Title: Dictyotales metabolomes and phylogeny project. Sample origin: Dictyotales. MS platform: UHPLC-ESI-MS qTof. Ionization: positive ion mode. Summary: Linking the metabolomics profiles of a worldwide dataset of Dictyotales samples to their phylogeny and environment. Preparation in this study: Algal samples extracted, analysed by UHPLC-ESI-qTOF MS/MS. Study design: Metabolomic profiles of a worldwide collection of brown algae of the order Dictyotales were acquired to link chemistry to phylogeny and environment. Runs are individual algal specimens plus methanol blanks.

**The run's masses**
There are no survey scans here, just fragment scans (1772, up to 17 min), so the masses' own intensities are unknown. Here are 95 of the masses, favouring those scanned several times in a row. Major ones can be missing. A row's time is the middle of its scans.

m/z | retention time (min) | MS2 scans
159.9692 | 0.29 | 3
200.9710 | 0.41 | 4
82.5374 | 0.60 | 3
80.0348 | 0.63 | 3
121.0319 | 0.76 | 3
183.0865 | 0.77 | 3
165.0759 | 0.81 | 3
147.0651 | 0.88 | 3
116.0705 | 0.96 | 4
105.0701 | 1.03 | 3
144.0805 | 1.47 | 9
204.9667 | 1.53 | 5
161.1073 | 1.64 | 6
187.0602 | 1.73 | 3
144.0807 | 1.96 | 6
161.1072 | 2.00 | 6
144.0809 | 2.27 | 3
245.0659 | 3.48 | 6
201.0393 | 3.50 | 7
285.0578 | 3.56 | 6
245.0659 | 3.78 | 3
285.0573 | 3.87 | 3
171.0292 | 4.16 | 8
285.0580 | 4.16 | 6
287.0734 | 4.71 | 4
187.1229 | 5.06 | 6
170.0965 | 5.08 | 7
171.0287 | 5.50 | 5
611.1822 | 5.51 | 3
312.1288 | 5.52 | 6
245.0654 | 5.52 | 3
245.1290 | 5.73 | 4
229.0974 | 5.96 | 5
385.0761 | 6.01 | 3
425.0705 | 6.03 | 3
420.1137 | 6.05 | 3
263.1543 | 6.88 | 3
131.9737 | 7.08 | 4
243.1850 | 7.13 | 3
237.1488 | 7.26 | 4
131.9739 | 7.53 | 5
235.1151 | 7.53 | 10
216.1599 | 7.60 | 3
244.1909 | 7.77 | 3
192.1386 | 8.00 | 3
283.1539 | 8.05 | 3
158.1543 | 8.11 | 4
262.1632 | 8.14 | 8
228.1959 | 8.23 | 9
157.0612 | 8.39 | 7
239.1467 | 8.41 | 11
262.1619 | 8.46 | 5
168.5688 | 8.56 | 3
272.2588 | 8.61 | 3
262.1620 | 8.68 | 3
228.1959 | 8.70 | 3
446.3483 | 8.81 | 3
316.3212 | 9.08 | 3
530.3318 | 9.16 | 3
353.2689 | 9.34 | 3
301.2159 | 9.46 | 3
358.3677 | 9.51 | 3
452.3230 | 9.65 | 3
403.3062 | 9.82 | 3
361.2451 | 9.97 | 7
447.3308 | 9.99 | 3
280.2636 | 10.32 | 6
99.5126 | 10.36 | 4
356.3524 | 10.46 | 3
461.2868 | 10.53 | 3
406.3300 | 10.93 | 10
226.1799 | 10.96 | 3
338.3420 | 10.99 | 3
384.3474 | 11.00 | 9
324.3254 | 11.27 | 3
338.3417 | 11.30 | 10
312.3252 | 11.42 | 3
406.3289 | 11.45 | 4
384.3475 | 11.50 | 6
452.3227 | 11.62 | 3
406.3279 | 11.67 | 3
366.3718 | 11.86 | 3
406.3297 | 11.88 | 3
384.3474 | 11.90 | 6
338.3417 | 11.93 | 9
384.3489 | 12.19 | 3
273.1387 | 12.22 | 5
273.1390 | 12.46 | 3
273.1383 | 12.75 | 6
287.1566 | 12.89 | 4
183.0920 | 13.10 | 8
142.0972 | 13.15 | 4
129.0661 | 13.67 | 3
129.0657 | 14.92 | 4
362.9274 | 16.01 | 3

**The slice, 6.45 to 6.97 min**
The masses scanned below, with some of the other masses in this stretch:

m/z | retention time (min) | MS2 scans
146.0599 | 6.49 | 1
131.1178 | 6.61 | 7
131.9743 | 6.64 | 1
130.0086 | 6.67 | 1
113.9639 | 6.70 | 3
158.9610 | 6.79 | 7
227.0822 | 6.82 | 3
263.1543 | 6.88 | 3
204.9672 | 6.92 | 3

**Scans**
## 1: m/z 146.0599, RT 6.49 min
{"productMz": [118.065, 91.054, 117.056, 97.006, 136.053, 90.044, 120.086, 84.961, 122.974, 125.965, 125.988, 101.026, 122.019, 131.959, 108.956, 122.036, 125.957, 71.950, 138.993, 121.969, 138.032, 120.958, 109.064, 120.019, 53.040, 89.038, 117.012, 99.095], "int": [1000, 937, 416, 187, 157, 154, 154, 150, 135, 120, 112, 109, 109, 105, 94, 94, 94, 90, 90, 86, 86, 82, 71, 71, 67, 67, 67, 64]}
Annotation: Composition C9H8NO+; not identified further.
Fragment ions:
89.038 = C7H5+ (loss of C2H3NO)
91.054 = C7H7+ (loss of C2HNO)
118.065 = C8H8N+ (loss of CO)

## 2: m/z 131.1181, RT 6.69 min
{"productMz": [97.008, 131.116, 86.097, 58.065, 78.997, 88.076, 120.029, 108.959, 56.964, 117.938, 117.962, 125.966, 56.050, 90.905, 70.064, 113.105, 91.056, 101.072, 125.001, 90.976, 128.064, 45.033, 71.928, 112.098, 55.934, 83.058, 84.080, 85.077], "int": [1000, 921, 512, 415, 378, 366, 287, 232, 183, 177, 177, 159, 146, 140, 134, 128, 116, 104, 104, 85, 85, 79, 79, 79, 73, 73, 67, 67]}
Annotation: Losses from the precursor: CH3NO to 86.097. Low-mass fragments fit 88.076 C4H10NO+, 86.097 C5H12N+, 84.080 C5H10N+, 58.065 C3H8N+, 56.050 C3H6N+. Often a marker: 86.097 (leucine or isoleucine immonium); isomers are possible. No confident formula. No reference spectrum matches.

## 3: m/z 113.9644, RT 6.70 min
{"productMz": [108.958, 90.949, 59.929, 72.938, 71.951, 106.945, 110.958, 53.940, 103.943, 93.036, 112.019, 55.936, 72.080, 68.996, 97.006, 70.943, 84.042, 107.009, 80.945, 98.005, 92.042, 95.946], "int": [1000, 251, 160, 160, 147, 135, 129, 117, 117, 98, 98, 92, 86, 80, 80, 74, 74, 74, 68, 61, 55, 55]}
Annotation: Reads as inorganic or metal-containing ion.

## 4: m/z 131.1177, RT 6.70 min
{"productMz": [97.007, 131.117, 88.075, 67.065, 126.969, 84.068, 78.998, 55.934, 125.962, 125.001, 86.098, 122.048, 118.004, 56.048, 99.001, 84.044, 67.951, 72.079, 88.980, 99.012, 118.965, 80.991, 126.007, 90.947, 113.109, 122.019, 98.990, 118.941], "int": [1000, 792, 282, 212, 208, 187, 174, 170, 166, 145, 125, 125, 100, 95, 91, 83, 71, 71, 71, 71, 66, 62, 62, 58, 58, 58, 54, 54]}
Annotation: Likely formula C6H14N2O ([M+H]+, ion C6H15N2O+). Much of the strong signal is not assigned to this ion.

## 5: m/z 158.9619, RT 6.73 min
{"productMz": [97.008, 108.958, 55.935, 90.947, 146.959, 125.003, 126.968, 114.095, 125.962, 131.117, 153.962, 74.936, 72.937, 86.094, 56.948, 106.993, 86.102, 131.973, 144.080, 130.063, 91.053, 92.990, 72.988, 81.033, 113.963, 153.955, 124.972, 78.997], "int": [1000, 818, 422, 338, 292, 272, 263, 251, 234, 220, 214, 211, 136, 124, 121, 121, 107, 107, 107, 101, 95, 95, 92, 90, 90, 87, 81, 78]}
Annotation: Reads as salt cluster ion.

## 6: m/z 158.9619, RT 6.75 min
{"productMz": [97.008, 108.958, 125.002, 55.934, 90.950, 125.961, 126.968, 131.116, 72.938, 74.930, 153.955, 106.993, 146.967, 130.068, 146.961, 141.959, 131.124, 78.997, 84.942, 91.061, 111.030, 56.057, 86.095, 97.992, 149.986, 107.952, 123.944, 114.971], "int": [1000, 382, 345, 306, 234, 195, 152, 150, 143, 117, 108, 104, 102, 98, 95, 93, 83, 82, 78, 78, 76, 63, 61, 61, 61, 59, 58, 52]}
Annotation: Reads as salt cluster ion.

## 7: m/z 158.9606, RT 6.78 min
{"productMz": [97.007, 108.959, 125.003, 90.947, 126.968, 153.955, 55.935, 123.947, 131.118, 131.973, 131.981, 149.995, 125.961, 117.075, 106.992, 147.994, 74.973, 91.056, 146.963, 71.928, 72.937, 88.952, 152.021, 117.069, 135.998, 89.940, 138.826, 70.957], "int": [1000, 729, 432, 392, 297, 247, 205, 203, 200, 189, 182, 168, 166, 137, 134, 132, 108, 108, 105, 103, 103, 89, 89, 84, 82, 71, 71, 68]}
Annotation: Reads as inorganic or metal-containing ion.

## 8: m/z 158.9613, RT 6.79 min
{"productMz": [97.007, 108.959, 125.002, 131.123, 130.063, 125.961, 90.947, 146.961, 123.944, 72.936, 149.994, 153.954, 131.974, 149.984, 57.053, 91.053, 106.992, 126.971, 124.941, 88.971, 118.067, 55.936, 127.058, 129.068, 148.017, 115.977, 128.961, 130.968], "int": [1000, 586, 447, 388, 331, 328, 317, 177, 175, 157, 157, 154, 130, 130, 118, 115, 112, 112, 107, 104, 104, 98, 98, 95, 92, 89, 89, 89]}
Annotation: Reads as salt cluster ion. A better scan would help confirm this.

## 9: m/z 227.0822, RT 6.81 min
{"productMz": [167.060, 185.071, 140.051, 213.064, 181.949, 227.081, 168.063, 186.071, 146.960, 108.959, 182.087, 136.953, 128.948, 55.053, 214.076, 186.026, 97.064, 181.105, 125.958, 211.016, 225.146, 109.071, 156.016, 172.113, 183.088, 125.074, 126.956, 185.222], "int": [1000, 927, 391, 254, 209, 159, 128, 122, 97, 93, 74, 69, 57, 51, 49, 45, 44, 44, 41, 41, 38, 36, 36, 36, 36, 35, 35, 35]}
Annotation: Losses from the precursor: C2H2O to 185.071. Low-mass fragments fit 55.053 C4H7+. No confident formula. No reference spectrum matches.

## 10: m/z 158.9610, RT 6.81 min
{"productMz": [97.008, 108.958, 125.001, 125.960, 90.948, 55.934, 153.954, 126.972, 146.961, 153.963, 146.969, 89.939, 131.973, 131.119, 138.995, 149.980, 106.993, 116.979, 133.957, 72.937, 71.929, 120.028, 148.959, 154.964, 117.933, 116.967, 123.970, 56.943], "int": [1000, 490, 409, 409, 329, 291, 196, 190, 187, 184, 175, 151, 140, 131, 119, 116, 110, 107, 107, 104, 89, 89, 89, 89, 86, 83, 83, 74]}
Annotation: Reads as inorganic or metal-containing ion.

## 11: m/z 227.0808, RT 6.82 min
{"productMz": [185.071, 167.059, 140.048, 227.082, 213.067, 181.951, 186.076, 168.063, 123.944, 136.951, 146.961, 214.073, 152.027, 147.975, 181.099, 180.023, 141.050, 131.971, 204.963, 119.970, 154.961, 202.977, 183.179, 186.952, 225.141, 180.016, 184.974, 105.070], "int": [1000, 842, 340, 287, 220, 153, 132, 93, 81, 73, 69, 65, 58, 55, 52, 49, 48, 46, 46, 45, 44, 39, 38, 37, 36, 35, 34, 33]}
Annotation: Tentative composition C13H11N2O2+. The call may need more than this one scan.

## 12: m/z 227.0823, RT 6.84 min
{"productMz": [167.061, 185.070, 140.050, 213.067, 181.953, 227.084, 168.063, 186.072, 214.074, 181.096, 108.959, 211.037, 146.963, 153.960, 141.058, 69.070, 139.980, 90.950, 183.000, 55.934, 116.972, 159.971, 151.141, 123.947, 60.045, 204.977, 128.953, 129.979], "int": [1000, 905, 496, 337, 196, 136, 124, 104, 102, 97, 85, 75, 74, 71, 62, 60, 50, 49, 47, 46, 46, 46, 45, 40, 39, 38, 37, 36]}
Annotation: Tentative composition C13H11N2O2+. The call may need more than this one scan.
Candidates for C13H10N2O2 [M+H]+, with the chance of each:
methyl 9H-pyrido[3,4-b]indole-3-carboxylate, COC(=O)c1cc2c(cn1)[nH]c1ccccc12: 32%
COC(=O)c1nccc2c1[nH]c1ccccc12: 4%
something else: 64%
Fragment ions:
140.050 = C10H6N+ (loss of C3H5NO2)
167.061 = C11H7N2+ (loss of C2H4O2)
185.070 = C11H9N2O+ (loss of C2H2O)
214.074 = C12H10N2O2+•
227.084 = C13H11N2O2+ precursor

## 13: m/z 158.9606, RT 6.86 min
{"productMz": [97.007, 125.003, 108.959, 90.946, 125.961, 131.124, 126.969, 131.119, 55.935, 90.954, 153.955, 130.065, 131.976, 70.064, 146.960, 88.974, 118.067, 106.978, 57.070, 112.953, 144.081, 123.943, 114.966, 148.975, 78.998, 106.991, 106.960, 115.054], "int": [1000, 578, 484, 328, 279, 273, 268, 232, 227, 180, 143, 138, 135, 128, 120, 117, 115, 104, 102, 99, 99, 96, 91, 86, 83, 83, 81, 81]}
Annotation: Reads as inorganic or metal-containing ion.

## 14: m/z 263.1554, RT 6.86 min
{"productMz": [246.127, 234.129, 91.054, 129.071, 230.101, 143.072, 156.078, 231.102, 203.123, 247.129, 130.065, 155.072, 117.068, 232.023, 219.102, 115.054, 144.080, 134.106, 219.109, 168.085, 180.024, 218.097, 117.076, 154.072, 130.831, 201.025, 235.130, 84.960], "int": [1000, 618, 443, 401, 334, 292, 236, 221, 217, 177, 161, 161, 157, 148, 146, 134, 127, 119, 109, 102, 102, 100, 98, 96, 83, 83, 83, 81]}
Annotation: Likely formula C18H18N2 ([M+H]+, ion C18H19N2+). A better scan would help confirm this.
Candidates for C18H18N2 [M+H]+, with the chance of each:
Fenharmane, c1ccc(CC2NCCc3c2[nH]c2ccccc32)cc1: 34%
1-(4-methylphenyl)-2,3,4,9-tetrahydro-1H-beta-carboline, Cc1ccc(C2NCCc3c2[nH]c2ccccc32)cc1: 4%
5-phenyl-1,2,3,4,5,6-hexahydroazepino[4,5-b]indole, c1ccc(C2CNCCc3c2[nH]c2ccccc32)cc1: 3%
something else: 59%
Fragment ions:
91.054 = C7H7+ (loss of C11H12N2)
115.054 = C9H7+ (loss of C9H12N2)
129.071 = C10H9+ (loss of C8H10N2)
130.065 = C9H8N+ (loss of C9H11N)
143.072 = C10H9N+•
155.072 = C11H9N+•
218.097 = C16H12N+ (loss of C2H7N)
234.129 = C17H16N+ (loss of CH3N)
246.127 = C18H16N+ (loss of NH3)

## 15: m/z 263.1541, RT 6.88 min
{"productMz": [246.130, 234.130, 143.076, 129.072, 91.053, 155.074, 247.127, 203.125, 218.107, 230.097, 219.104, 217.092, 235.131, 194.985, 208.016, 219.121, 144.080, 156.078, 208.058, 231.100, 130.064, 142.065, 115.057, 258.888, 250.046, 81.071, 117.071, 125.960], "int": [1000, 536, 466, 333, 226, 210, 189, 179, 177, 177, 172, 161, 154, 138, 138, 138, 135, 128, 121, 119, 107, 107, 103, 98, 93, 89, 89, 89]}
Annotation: Tentative composition C18H19N2+.

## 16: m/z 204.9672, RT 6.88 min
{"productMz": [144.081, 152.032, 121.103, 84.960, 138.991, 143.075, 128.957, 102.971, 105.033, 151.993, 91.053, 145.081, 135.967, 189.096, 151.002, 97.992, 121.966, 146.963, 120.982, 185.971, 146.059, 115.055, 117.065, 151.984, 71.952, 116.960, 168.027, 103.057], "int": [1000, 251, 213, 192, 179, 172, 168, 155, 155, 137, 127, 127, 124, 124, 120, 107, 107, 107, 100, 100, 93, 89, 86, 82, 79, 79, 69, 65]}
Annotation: No confident formula. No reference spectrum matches.

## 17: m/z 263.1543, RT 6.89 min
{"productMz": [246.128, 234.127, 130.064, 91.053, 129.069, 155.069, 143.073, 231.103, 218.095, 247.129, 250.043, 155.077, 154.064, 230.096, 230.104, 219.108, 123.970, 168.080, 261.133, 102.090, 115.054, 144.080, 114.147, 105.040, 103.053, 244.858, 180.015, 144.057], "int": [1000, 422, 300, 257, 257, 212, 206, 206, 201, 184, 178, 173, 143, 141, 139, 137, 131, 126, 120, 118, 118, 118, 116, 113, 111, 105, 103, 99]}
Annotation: Likely formula C18H18N2 ([M+H]+, ion C18H19N2+).

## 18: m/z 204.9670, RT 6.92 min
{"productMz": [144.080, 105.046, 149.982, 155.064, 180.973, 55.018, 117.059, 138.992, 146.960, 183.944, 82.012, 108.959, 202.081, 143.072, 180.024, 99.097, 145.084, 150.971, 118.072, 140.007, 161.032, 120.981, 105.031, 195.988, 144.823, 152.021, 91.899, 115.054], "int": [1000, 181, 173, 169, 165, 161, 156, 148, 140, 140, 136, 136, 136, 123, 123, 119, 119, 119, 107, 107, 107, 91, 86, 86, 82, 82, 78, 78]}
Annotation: No confident formula. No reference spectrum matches.

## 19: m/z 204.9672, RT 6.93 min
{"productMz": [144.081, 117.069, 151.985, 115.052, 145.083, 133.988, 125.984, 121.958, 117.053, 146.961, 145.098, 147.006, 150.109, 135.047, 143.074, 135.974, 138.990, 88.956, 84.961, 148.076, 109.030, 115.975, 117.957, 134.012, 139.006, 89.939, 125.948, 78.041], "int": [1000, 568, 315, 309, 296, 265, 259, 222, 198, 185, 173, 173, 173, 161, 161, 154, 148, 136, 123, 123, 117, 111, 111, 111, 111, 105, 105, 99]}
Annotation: No confident formula. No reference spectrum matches.

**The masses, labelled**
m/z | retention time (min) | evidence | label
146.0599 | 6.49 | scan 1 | C9H8NO+
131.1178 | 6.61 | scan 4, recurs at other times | probably C6H14N2O [M+H]+ (the spectrum may be mixed) (perhaps background, or a peak's tail)
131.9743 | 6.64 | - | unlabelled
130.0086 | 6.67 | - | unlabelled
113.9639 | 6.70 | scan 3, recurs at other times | probably an inorganic or metal-containing ion (perhaps background, or a peak's tail)
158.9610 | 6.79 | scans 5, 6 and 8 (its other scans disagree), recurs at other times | probably a salt cluster ion (perhaps background, or a peak's tail)
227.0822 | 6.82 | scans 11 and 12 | tentatively C13H11N2O2+
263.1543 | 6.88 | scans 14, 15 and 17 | probably C18H18N2 [M+H]+
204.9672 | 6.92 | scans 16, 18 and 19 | unlabelled